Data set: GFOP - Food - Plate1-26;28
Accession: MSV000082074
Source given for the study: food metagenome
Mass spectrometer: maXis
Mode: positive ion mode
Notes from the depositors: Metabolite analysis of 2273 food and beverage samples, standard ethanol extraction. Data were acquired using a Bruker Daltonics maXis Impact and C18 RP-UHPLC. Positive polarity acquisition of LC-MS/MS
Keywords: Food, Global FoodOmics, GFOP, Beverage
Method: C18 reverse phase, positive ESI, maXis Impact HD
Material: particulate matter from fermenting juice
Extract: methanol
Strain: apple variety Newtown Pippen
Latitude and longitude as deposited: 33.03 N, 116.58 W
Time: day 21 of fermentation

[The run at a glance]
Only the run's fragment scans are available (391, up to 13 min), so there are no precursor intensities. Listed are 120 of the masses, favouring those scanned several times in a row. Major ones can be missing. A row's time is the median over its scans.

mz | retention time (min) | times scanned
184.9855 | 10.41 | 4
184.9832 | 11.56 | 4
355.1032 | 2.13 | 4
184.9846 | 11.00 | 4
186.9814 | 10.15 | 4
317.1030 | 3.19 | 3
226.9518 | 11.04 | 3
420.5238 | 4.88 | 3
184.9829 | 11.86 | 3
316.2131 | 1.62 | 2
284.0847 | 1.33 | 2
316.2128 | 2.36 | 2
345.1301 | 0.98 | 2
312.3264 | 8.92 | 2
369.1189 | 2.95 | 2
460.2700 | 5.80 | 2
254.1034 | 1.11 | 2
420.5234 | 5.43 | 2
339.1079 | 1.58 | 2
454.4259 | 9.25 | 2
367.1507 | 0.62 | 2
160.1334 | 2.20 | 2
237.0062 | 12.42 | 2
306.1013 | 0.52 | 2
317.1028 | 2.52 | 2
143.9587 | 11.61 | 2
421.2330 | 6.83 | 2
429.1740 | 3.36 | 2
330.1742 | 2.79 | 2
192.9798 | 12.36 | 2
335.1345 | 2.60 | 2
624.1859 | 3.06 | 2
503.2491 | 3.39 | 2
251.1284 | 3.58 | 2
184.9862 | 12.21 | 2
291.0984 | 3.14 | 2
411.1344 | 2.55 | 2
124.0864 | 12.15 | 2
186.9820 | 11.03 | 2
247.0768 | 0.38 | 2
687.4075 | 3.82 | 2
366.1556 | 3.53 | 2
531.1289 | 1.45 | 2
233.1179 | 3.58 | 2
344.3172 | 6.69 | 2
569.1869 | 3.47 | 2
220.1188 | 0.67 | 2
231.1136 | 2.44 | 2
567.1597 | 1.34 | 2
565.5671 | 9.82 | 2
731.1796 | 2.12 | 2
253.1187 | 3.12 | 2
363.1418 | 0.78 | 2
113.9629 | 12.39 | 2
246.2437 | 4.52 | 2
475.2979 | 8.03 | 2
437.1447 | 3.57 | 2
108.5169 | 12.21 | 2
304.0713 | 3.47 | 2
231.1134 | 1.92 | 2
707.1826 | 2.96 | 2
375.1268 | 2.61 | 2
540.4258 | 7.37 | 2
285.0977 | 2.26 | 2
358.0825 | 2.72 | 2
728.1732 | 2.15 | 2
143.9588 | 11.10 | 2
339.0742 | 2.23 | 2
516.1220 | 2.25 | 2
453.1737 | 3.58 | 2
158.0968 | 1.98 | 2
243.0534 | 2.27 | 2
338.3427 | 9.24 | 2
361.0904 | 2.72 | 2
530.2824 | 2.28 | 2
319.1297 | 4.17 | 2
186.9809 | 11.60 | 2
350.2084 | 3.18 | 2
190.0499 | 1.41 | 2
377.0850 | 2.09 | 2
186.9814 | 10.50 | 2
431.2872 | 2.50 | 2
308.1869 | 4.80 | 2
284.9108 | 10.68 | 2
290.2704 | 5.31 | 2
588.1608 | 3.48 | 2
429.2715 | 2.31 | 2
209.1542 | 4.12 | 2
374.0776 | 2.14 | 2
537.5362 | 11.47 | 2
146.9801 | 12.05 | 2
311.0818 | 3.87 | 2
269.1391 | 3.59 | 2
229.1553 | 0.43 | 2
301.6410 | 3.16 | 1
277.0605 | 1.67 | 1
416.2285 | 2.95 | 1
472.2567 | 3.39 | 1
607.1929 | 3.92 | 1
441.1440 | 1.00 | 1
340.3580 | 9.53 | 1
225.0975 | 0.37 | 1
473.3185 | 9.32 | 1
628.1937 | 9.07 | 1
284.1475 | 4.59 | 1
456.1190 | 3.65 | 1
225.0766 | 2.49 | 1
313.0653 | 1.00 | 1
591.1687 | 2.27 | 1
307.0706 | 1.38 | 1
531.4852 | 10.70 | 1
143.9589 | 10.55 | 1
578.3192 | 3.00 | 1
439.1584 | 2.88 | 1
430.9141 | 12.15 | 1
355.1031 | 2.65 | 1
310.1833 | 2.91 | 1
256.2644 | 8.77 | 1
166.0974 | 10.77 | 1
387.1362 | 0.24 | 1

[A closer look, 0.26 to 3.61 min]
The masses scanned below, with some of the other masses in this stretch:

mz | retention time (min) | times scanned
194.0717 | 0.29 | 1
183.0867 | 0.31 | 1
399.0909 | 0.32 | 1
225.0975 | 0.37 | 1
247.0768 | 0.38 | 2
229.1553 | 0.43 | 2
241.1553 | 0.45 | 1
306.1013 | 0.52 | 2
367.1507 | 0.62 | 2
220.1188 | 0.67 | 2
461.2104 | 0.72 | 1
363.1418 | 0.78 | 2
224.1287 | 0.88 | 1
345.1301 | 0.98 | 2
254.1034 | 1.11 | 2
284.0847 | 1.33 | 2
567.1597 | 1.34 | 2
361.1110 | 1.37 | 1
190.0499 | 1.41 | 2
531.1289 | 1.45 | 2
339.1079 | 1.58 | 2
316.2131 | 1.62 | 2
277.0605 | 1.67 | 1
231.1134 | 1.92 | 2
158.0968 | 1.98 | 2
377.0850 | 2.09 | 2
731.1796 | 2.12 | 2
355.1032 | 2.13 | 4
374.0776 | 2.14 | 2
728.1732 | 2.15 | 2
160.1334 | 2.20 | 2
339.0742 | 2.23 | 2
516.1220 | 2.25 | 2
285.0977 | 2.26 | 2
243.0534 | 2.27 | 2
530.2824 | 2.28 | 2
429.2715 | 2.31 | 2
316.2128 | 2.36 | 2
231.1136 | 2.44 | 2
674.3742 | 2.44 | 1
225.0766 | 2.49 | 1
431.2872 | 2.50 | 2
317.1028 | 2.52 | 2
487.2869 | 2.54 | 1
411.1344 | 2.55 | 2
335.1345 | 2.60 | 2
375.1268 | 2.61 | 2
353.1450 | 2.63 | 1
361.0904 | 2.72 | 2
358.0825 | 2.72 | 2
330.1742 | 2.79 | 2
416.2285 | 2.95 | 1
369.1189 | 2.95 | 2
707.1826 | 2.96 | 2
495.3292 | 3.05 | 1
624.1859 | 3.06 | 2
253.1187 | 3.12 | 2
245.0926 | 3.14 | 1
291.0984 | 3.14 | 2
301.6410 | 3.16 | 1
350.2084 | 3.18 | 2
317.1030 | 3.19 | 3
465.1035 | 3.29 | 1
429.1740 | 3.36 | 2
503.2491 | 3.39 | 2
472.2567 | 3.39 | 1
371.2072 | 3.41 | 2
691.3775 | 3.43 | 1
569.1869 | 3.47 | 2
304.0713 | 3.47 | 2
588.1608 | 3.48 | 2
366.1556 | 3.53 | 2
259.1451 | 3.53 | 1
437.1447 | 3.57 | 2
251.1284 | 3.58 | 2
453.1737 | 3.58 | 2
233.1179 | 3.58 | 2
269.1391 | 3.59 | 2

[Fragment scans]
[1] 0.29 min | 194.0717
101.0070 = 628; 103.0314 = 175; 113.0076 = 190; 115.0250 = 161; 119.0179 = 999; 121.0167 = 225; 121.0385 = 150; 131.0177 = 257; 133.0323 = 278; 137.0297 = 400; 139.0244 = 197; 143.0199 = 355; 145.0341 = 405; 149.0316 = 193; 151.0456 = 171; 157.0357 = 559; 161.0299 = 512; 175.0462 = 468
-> No confident formula. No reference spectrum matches.

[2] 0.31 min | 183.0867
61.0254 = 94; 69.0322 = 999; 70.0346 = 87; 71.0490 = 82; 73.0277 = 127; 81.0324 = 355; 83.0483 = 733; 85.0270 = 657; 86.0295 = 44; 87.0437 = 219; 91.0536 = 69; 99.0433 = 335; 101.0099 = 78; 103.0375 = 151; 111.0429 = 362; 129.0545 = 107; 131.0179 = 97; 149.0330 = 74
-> Tentative: Mannitol (C6H14O6, [M+H]+), OCC(O)C(O)C(O)C(O)CO, or a close isomer.
Peak assignments:
m/z 71.0490 C4H7O+
m/z 73.0277 C3H5O2+
m/z 81.0324 C5H5O+
m/z 83.0483 C5H7O+
m/z 87.0437 C4H7O2+
m/z 99.0433 C5H7O2+
m/z 111.0429 C6H7O2+
m/z 129.0545 C6H9O3+ (3 H2O lost)

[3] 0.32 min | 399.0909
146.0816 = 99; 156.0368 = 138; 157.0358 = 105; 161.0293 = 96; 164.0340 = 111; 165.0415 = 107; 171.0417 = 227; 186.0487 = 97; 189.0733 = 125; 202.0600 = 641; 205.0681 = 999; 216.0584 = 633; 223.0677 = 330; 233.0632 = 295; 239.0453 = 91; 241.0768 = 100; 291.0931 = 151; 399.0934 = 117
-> Small ions: 146.0816 C6H12NO3+. No confident formula. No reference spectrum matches.

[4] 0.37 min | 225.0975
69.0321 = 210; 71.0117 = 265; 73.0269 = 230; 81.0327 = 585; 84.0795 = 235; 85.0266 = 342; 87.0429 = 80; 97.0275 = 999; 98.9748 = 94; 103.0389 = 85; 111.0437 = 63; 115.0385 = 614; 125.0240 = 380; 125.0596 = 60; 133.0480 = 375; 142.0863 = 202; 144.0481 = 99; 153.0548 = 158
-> Small ions: 142.0863 C7H12NO2+, 103.0389 C4H7O3+. No confident formula. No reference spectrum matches.

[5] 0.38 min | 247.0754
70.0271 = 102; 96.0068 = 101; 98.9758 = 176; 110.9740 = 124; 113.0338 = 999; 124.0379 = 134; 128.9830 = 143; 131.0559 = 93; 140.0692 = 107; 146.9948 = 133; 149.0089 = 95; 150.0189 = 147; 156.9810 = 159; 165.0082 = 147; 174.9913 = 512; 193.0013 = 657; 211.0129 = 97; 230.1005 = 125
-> Small ions: 113.0338 C4H5N2O2+. No confident formula. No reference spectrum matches.

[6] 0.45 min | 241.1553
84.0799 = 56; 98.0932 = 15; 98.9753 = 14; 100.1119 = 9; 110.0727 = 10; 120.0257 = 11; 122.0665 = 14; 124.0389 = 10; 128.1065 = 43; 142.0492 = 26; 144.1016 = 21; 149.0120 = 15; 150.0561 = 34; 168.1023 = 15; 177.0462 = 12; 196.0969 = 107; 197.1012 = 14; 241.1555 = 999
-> Composition C12H21N2O3+; not identified further.
Peak assignments:
m/z 84.0799 C5H10N+
m/z 100.1119 C6H14N+
m/z 124.0389 C6H6NO2+
m/z 128.1065 C7H14NO+
m/z 142.0492 C6H8NO3+ (C6H13N lost)
m/z 144.1016 C7H14NO2+ (C5H7NO lost)
m/z 168.1023 C9H14NO2+ (C3H7NO lost)
m/z 196.0969 C10H14NO3+ (C2H7N lost)
m/z 241.1555 precursor

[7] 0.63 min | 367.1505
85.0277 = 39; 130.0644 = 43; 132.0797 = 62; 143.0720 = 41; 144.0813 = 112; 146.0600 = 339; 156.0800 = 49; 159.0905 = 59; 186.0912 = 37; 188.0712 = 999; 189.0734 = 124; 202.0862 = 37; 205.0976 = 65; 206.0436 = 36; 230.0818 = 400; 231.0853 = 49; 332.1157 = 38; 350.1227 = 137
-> Likely formula C17H22N2O7 ([M+H]+, ion C17H23N2O7+).
Peak assignments:
m/z 130.0644 C9H8N+
m/z 132.0797 C9H10N+
m/z 144.0813 C10H10N+
m/z 146.0600 C9H8NO+
m/z 156.0800 C11H10N+
m/z 159.0905 C10H11N2+
m/z 188.0712 C11H10NO2+
m/z 205.0976 C11H13N2O2+
m/z 230.0818 C13H12NO3+
m/z 350.1227 C17H20NO7+ (NH3 lost)
Candidates for C17H22N2O7 [M+H]+, with the chance of each:
Tryptophan 2-C-mannoside, NC(Cc1c(C2OC(CO)C(O)C(O)C2O)[nH]c2ccccc12)C(=O)O, p=29%
1-beta-D-Glucopyranosyl-L-tryptophan, NC(Cc1cn(C2OC(CO)C(O)C(O)C2O)c2ccccc12)C(=O)O, p=9%
NC(Cc1c[nH]c2ccccc12)C(=O)OC1C(O)OC(CO)C(O)C1O, p=4%
other, p=58%

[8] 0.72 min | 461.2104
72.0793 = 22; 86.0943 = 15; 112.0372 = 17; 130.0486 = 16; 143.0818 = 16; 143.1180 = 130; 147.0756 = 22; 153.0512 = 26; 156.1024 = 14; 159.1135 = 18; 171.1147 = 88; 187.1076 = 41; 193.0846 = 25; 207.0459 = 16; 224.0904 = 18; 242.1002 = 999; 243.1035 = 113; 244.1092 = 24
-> Composition C18H34N2NaO10+; not identified further.
Peak assignments:
m/z 143.1180 C7H15N2O+
m/z 187.1076 C8H15N2O3+
m/z 242.1002 C9H17NNaO5+

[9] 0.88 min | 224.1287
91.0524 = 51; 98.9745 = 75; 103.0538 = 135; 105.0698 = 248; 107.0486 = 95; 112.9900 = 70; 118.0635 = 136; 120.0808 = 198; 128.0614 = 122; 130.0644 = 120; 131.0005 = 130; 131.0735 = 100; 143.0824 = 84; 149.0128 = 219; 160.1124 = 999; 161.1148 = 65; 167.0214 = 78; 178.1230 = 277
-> Composition C12H18NO3+; not identified further. Class: Carboxylic acids and derivatives.
Peak assignments:
m/z 103.0538 C8H7+
m/z 105.0698 C8H9+
m/z 107.0486 C7H7O+
m/z 120.0808 C8H10N+
m/z 128.0614 C10H8+•
m/z 130.0644 C9H8N+
m/z 131.0735 C9H9N+•
m/z 160.1124 C11H14N+ (CH2O2 + H2O lost)
m/z 178.1230 C11H16NO+ (CH2O2 lost)

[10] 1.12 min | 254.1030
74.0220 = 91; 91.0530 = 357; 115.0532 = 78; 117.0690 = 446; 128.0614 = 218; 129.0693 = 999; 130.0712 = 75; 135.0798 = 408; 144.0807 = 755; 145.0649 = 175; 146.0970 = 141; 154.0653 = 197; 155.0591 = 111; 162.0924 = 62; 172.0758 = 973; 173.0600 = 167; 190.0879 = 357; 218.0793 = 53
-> Likely formula C12H15NO5 ([M+H]+, ion C12H16NO5+).
Peak assignments:
m/z 115.0532 C9H7+
m/z 117.0690 C9H9+
m/z 128.0614 C10H8+•
m/z 129.0693 C10H9+
m/z 135.0798 C9H11O+
m/z 144.0807 C10H10N+
m/z 145.0649 C10H9O+
m/z 146.0970 C10H12N+
m/z 154.0653 C11H8N+
m/z 172.0758 C11H10NO+
m/z 173.0600 C11H9O2+

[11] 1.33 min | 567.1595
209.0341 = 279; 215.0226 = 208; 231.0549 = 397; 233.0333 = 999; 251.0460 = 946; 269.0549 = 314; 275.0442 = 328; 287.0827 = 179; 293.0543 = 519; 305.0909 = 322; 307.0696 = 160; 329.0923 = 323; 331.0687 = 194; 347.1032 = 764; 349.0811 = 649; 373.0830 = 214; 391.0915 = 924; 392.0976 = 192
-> Ranked ion formulas (unconfirmed): C26H28N2NaO11+ 0.11. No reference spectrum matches.

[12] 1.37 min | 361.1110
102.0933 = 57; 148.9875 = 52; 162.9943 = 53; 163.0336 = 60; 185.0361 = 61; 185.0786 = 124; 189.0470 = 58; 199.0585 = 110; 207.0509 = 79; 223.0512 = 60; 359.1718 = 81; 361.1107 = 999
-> Tentative composition C13H22NaO10+. Another ion of the same compound would help confirm this.

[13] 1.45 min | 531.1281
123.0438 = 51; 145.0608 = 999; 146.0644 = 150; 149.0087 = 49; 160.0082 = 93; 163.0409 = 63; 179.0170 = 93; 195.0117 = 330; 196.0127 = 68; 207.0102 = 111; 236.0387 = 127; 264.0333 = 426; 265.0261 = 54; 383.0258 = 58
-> Small ions: 145.0608 C5H9N2O3+, 123.0438 C7H7O2+. No confident formula. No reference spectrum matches.

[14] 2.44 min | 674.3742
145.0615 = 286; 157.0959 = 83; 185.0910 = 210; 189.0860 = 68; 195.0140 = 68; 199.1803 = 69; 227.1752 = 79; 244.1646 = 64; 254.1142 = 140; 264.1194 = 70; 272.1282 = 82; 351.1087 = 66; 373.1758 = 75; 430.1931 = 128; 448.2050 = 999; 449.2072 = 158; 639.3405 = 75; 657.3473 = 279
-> Best formula C32H53N5O9 as [M+Na]+; not identified further.
Peak assignments:
m/z 145.0615 C8H10NaO+
m/z 185.0910 C8H13N2O3+
m/z 189.0860 C7H13N2O4+
m/z 199.1803 C11H23N2O+
m/z 227.1752 C12H23N2O2+
m/z 244.1646 C11H22N3O3+
m/z 272.1282 C16H18NO3+
m/z 373.1758 C20H25N2O5+
m/z 657.3473 C32H50N4NaO9+ (NH3 lost)

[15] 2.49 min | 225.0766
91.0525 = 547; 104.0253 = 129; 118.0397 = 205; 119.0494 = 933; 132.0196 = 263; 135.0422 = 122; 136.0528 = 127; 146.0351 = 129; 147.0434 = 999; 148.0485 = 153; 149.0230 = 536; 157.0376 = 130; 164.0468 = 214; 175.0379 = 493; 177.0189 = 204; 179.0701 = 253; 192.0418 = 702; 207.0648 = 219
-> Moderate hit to Sinapic acid, COc1cc(C=CC(=O)O)cc(OC)c1O; C11H12O5 as [M+H]+. The formula is firmer than the structure.
Peak assignments:
m/z 104.0253 C7H4O+•
m/z 119.0494 C8H7O+
m/z 146.0351 C9H6O2+•
m/z 147.0434 C9H7O2+ (C2H6O3 lost)
m/z 149.0230 C8H5O3+ (C3H8O2 lost)
m/z 164.0468 C9H8O3+•
m/z 175.0379 C10H7O3+
m/z 177.0189 C9H5O4+
m/z 179.0701 C10H11O3+ (CH2O2 lost)
m/z 192.0418 C10H8O4+•
m/z 207.0648 C11H11O4+ (H2O lost)

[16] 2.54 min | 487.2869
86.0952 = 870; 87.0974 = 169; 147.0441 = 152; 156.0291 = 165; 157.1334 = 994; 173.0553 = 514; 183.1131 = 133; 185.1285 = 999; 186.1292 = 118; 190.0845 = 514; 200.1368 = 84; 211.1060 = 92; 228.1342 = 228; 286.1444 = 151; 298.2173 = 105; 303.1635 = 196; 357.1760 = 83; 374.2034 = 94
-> Likely formula C21H38N6O7 ([M+H]+, ion C21H39N6O7+). Class: Polypeptides.
Peak assignments:
m/z 147.0441 C9H7O2+
m/z 156.0291 C6H6NO4+
m/z 157.1334 C8H17N2O+
m/z 173.0553 C6H9N2O4+
m/z 183.1131 C9H15N2O2+
m/z 185.1285 C9H17N2O2+
m/z 190.0845 C9H10N4O+•
m/z 228.1342 C10H18N3O3+
m/z 357.1760 C15H25N4O6+
m/z 374.2034 C15H28N5O6+

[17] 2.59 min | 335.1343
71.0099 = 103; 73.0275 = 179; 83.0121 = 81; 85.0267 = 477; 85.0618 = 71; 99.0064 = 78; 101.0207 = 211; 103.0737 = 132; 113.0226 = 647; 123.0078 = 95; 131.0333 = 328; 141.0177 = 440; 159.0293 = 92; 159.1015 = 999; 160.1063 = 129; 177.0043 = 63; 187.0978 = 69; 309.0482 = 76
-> Composition C14H23O9+; not identified further.
Peak assignments:
m/z 73.0275 C3H5O2+
m/z 83.0121 C4H3O2+
m/z 113.0226 C5H5O3+
m/z 131.0333 C5H7O4+
m/z 141.0177 C6H5O4+
m/z 159.0293 C6H7O5+
m/z 159.1015 C8H15O3+

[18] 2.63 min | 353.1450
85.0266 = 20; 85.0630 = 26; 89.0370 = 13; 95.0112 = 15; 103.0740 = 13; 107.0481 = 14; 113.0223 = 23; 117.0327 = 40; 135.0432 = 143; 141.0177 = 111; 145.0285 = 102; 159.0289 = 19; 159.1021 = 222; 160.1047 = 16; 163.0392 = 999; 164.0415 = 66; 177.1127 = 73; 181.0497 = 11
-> Likely formula C14H24O10 ([M+H]+, ion C14H25O10+).
Peak assignments:
m/z 135.0432 C8H7O2+
m/z 141.0177 C6H5O4+
m/z 145.0285 C9H5O2+
m/z 159.1021 C8H15O3+
m/z 163.0392 C9H7O3+
m/z 177.1127 C8H17O4+

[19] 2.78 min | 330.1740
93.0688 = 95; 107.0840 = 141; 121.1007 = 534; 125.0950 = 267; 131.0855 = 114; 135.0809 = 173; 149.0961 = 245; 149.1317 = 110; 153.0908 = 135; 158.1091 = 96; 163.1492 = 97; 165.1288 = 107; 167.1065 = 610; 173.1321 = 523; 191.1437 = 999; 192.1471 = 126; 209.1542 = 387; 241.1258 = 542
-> Composition C16H28NO4S+; not identified further.
Peak assignments:
m/z 93.0688 C7H9+
m/z 121.1007 C9H13+
m/z 125.0950 C8H13O+
m/z 131.0855 C10H11+
m/z 135.0809 C9H11O+
m/z 149.0961 C10H13O+
m/z 149.1317 C11H17+
m/z 153.0908 C9H13O2+
m/z 167.1065 C10H15O2+
m/z 173.1321 C13H17+
m/z 191.1437 C13H19O+
m/z 209.1542 C13H21O2+
m/z 241.1258 C13H21O2S+ (C3H7NO2 lost)

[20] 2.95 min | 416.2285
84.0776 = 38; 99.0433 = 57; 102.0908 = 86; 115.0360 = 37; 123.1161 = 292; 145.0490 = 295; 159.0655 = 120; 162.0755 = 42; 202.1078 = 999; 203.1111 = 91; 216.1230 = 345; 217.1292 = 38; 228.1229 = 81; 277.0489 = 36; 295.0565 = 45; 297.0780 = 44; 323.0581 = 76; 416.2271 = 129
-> Likely formula C20H33NO8 ([M+H]+, ion C20H34NO8+).
Peak assignments:
m/z 99.0433 C5H7O2+
m/z 102.0908 C5H12NO+
m/z 123.1161 C9H15+
m/z 145.0490 C6H9O4+
m/z 159.0655 C7H11O4+
m/z 162.0755 C6H12NO4+
m/z 202.1078 C9H16NO4+
m/z 216.1230 C10H18NO4+
m/z 228.1229 C11H18NO4+
m/z 416.2271 precursor
Candidates for C20H33NO8 [M+H]+, with the chance of each:
COC(=O)CCC(=O)OC1CC(C)(C)N(CCOC(=O)CCC(=O)O)C(C)(C)C1 (in silico), p=21%
other, p=79%

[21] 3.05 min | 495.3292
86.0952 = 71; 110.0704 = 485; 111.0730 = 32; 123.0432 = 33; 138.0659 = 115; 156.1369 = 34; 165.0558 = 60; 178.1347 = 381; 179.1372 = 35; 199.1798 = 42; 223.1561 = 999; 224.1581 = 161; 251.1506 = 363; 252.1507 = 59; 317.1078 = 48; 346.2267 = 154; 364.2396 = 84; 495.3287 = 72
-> Likely formula C24H42N6O5 ([M+H]+, ion C24H43N6O5+).
Peak assignments:
m/z 110.0704 C5H8N3+
m/z 138.0659 C6H8N3O+
m/z 178.1347 C12H18O+•
m/z 199.1798 C11H23N2O+
m/z 223.1561 C13H21NO2+•
m/z 251.1506 C12H19N4O2+
m/z 346.2267 C23H28N3+
m/z 495.3287 precursor

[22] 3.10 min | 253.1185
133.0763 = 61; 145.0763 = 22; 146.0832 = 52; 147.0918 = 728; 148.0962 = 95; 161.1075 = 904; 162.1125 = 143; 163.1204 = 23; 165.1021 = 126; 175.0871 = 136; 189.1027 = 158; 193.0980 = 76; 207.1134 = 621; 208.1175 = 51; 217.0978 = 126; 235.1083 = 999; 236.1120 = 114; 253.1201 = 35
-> Likely formula C12H16N2O4 ([M+H]+, ion C12H17N2O4+). Class: Diazines.
Peak assignments:
m/z 133.0763 C8H9N2+
m/z 147.0918 C9H11N2+
m/z 161.1075 C10H13N2+ (C2H4O4 lost)
m/z 165.1021 C9H13N2O+ (C3H4O3 lost)
m/z 175.0871 C10H11N2O+ (C2H6O3 lost)
m/z 189.1027 C11H13N2O+ (CH2O2 + H2O lost)
m/z 207.1134 C11H15N2O2+ (CH2O2 lost)
m/z 235.1083 C12H15N2O3+ (H2O lost)
m/z 253.1201 precursor
Candidates for C12H16N2O4 [M+H]+, with the chance of each:
3-ethyl-2,5-pyrazinedipropanoic acid, CCc1nc(CCC(=O)O)cnc1CCC(=O)O, p=43%
Cc1nc(CCC(=O)O)c(C)nc1CCC(=O)O, p=11%
O=C(O)CCCc1cnc(CCCC(=O)O)cn1 (in silico), p=3%
other, p=43%

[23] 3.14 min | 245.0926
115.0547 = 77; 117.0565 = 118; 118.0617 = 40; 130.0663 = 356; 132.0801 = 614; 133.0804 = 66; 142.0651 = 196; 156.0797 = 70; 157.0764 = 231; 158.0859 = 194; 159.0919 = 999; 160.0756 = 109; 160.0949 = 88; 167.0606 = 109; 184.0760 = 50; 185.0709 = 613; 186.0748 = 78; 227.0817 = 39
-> Composition C13H13N2O3+; not identified further.
Peak assignments:
m/z 115.0547 C9H7+
m/z 117.0565 C8H7N+•
m/z 132.0801 C9H10N+
m/z 142.0651 C10H8N+
m/z 156.0797 C11H10N+ (C2H3NO3 lost)
m/z 157.0764 C10H9N2+ (C3H4O3 lost)
m/z 159.0919 C10H11N2+ (C3H2O3 lost)
m/z 160.0756 C10H10NO+ (C3H3NO2 lost)
m/z 167.0606 C11H7N2+ (C2H6O3 lost)
m/z 184.0760 C12H10NO+ (CH3NO2 lost)
m/z 185.0709 C11H9N2O+ (C2H4O2 lost)

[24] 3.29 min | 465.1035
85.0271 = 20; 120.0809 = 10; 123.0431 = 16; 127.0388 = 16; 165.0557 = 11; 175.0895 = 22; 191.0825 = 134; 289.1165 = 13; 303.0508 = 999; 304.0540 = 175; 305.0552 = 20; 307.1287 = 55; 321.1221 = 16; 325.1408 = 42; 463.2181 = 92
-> Composition C21H21O12+; not identified further. Class: Flavonoids.
Peak assignments:
m/z 303.0508 C15H11O7+

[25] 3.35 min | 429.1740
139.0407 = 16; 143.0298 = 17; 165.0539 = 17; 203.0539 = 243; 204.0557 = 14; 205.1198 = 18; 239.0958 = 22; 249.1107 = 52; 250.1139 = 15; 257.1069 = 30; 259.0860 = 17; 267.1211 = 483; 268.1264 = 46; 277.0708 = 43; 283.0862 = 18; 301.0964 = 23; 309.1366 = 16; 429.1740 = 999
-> Likely formula C18H30O10 ([M+Na]+, ion C18H30NaO10+).
Peak assignments:
m/z 203.0539 C8H11O6+
m/z 429.1740 precursor

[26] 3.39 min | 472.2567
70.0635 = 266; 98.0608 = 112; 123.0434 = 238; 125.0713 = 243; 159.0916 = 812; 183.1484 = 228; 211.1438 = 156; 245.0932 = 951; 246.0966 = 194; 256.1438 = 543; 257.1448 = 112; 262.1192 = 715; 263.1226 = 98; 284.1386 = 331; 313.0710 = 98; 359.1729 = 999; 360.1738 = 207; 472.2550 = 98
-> Likely formula C24H33N5O5 ([M+H]+, ion C24H34N5O5+). Class: Polypeptides.
Peak assignments:
m/z 98.0608 C5H8NO+
m/z 123.0434 C7H7O2+
m/z 125.0713 C6H9N2O+
m/z 159.0916 C10H11N2+
m/z 183.1484 C10H19N2O+
m/z 211.1438 C11H19N2O2+
m/z 245.0932 C16H11N3+•
m/z 256.1438 C15H18N3O+
m/z 284.1386 C16H18N3O2+
m/z 472.2550 precursor
Candidates for C24H33N5O5 [M+H]+, with the chance of each:
CC(C)CC(N)C(=O)N1CCCC1C(=O)NC(Cc1c[nH]c2ccccc12)C(=O)NCC(=O)O (in silico), p=5%
CCC(C)C(N)C(=O)N1CCCC1C(=O)NC(Cc1c[nH]c2ccccc12)C(=O)NCC(=O)O (in silico), p=5%
other, p=90%

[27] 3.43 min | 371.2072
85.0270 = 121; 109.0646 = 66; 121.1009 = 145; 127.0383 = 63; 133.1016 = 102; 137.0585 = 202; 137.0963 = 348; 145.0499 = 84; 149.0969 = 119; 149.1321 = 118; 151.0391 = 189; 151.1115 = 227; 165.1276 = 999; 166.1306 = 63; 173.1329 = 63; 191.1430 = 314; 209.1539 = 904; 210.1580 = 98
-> Likely formula C19H30O7 ([M+H]+, ion C19H31O7+).
Peak assignments:
m/z 109.0646 C7H9O+
m/z 121.1009 C9H13+
m/z 127.0383 C6H7O3+
m/z 133.1016 C10H13+
m/z 137.0585 C8H9O2+
m/z 137.0963 C9H13O+
m/z 145.0499 C6H9O4+
m/z 149.1321 C11H17+
m/z 151.0391 C8H7O3+
m/z 151.1115 C10H15O+
m/z 165.1276 C11H17O+
m/z 173.1329 C13H17+
m/z 191.1430 C13H19O+
m/z 209.1539 C13H21O2+

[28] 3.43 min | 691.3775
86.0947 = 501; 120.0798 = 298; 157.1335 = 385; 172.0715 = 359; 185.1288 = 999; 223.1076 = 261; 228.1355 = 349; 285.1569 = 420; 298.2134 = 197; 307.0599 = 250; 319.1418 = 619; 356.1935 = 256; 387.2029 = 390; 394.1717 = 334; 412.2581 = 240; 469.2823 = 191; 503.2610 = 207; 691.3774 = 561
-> Likely formula C32H50N8O9 ([M+H]+, ion C32H51N8O9+). Class: Polypeptides.
Peak assignments:
m/z 120.0798 C8H10N+
m/z 157.1335 C8H17N2O+
m/z 172.0715 C6H10N3O3+
m/z 185.1288 C9H17N2O2+
m/z 223.1076 C11H15N2O3+
m/z 285.1569 C13H17N8+
m/z 319.1418 C16H15N8+
m/z 387.2029 C20H27N4O4+
m/z 394.1717 C17H24N5O6+
m/z 412.2581 C24H34N3O3+
m/z 691.3774 precursor

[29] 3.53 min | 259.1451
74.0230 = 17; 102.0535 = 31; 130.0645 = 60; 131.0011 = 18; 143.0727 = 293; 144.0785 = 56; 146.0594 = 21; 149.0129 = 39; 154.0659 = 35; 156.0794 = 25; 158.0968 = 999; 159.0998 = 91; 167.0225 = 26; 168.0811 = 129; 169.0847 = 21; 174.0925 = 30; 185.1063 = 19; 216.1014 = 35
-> Likely formula C15H18N2O2 ([M+H]+, ion C15H19N2O2+).
Peak assignments:
m/z 130.0645 C9H8N+
m/z 143.0727 C10H9N+•
m/z 158.0968 C11H12N+
m/z 168.0811 C12H10N+ (C3H9NO2 lost)
Candidates for C15H18N2O2 [M+H]+, with the chance of each:
CCOC(=O)C1Cc2c([nH]c3ccccc23)C(C)N1, p=41%
CCOC(=O)C1NCc2[nH]c3ccccc3c2C1C, p=10%
CCOC(=O)C1Cc2c[nH]c3cccc(c23)C(C)N1 (in silico), p=3%
other, p=46%

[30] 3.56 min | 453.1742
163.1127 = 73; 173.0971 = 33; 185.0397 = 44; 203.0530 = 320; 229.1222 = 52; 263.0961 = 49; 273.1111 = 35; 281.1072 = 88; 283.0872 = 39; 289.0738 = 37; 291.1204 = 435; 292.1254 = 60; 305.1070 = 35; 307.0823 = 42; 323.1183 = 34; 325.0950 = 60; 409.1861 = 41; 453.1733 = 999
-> Likely formula C20H30O10 ([M+Na]+, ion C20H30NaO10+).
Peak assignments:
m/z 203.0530 C6H12NaO6+
m/z 229.1222 C15H17O2+
m/z 291.1204 C14H20NaO5+
m/z 453.1733 precursor

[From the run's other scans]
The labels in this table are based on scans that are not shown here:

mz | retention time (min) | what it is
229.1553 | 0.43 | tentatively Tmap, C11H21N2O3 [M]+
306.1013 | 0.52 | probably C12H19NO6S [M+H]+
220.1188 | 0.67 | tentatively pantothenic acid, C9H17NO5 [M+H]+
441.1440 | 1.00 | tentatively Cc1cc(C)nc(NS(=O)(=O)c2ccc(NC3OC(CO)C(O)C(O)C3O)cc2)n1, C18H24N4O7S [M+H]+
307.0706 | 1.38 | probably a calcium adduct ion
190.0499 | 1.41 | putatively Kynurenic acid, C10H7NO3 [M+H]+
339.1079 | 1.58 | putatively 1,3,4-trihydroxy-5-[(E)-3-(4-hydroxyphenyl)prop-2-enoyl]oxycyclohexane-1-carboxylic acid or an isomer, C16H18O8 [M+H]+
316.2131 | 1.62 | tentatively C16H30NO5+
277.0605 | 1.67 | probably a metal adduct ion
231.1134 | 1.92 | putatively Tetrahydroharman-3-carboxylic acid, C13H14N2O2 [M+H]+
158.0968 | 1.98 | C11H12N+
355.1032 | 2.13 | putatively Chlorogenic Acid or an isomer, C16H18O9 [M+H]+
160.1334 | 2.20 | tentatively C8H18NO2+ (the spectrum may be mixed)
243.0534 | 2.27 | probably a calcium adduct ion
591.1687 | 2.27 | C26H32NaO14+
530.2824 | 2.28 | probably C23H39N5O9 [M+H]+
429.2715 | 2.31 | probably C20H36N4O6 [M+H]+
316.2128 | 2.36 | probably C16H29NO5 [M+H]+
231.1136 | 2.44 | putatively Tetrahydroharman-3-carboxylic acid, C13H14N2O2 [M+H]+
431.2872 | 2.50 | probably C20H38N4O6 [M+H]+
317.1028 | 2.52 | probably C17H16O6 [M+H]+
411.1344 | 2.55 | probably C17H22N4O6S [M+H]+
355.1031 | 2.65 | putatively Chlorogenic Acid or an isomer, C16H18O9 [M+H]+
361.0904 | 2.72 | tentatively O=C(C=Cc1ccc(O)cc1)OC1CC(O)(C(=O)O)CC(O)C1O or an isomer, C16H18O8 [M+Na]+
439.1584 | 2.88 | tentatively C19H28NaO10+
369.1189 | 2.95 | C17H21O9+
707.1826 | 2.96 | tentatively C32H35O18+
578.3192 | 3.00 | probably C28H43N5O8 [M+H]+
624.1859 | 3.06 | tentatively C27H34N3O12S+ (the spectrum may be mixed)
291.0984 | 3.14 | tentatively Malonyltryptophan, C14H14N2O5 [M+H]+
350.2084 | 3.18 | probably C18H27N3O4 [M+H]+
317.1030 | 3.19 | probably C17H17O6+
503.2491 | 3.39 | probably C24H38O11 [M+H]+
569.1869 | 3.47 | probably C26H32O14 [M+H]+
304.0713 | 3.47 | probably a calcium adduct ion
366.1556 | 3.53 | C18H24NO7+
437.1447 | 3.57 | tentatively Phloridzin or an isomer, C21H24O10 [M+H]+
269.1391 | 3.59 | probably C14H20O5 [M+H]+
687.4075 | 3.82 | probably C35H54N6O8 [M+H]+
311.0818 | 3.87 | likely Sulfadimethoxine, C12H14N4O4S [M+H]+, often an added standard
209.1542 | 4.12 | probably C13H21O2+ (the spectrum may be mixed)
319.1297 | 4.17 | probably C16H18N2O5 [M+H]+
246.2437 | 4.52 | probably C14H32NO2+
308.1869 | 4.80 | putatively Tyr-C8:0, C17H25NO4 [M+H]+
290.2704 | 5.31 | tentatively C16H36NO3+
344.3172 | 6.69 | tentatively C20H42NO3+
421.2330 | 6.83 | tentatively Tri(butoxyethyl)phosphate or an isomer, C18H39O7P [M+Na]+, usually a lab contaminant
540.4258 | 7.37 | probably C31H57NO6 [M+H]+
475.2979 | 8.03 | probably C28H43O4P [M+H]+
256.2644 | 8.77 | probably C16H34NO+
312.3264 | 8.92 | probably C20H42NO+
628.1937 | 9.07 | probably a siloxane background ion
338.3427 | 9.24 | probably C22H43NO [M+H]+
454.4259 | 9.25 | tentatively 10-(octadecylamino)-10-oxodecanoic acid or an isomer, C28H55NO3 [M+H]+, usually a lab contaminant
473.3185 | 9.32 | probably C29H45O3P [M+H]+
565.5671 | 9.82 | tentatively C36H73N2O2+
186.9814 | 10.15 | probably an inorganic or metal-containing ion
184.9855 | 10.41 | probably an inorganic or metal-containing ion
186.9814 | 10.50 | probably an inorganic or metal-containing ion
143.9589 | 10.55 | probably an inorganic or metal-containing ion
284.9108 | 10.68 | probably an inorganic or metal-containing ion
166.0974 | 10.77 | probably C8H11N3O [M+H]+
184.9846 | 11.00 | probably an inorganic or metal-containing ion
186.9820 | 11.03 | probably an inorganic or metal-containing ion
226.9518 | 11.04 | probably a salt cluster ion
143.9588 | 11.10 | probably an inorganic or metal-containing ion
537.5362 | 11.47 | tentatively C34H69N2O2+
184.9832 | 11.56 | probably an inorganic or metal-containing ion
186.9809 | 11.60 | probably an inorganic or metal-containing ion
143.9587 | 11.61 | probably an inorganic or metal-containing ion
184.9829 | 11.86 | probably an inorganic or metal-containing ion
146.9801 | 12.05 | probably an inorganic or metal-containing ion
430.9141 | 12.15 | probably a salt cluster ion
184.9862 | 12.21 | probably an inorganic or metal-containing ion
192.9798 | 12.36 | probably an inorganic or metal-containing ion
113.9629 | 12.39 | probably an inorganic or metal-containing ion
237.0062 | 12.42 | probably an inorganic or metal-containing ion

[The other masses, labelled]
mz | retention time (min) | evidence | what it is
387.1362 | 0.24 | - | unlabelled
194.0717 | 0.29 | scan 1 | unlabelled
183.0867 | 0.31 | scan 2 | tentatively Mannitol or an isomer, C6H14O6 [M+H]+
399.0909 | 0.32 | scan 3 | unlabelled
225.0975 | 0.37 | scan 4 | unlabelled
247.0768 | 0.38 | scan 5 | unlabelled
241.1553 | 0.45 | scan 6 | C12H21N2O3+
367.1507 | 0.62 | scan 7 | probably C17H22N2O7 [M+H]+
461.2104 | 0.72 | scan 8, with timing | probably [2M+Na]+ of the molecule that gives 220.1188 (tentatively pantothenic acid)
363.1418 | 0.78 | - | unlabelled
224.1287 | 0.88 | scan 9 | C12H18NO3+
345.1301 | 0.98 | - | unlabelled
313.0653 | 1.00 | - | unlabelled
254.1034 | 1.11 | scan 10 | probably C12H15NO5 [M+H]+
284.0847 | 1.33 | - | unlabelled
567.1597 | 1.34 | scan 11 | unlabelled
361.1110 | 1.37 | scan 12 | tentatively C13H22NaO10+
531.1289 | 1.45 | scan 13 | unlabelled
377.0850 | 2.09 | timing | probably [M+Na]+ of the molecule that gives 355.1032 (putatively Chlorogenic Acid or an isomer)
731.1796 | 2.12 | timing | probably [2M+Na]+ of the molecule that gives 355.1032 (putatively Chlorogenic Acid or an isomer)
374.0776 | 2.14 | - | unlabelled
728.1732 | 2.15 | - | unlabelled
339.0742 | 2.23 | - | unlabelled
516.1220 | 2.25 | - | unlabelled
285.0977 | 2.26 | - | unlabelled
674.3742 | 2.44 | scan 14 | probably C32H53N5O9 [M+Na]+
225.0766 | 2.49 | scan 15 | tentatively Sinapic acid or an isomer, C11H12O5 [M+H]+
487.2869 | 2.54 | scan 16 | probably C21H38N6O7 [M+H]+
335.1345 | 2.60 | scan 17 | C14H23O9+
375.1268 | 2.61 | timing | probably [M+Na]+ of the molecule that gives 353.1450 (C14H24O10)
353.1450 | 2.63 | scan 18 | probably C14H24O10 [M+H]+
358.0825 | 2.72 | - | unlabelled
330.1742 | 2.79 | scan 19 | C16H28NO4S+
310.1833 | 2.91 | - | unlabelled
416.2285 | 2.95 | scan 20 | probably C20H33NO8 [M+H]+
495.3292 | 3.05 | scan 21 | probably C24H42N6O5 [M+H]+
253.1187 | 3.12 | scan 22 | probably C12H16N2O4 [M+H]+
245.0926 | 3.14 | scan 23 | C13H13N2O3+
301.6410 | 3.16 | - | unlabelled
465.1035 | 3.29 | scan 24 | C21H21O12+
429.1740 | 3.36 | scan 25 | probably C18H30O10 [M+Na]+
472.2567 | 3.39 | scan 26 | probably C24H33N5O5 [M+H]+
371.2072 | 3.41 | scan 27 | probably C19H30O7 [M+H]+
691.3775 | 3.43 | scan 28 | probably C32H50N8O9 [M+H]+
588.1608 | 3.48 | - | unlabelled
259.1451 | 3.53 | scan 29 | probably C15H18N2O2 [M+H]+
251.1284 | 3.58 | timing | probably [M+H-H2O]+ of the molecule that gives 269.1391 (C14H20O5)
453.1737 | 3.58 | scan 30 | probably C20H30O10 [M+Na]+
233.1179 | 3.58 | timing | probably [M+H-2H2O]+ of the molecule that gives 269.1391 (C14H20O5)
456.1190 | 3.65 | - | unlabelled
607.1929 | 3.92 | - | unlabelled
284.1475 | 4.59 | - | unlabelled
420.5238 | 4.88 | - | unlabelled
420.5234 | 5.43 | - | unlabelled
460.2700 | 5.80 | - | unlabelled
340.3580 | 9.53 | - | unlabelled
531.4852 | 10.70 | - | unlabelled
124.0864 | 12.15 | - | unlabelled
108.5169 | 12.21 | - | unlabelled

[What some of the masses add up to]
- At 0.67 min, 2 masses probably come from one molecule, tentatively pantothenic acid (C9H17NO5): 220.1188 [M+H]+ and 461.2104 [2M+Na]+.
- At 2.13 min, 3 masses probably come from one molecule, putatively Chlorogenic Acid or an isomer (C16H18O9): 355.1032 [M+H]+, 377.0850 [M+Na]+ and 731.1796 [2M+Na]+.
- At 2.63 min, 2 masses probably come from one molecule, C14H24O10: 353.1450 [M+H]+ and 375.1268 [M+Na]+.
- At 3.59 min, 3 masses probably come from one molecule, C14H20O5: 269.1391 [M+H]+, 251.1284 [M+H-H2O]+ and 233.1179 [M+H-2H2O]+.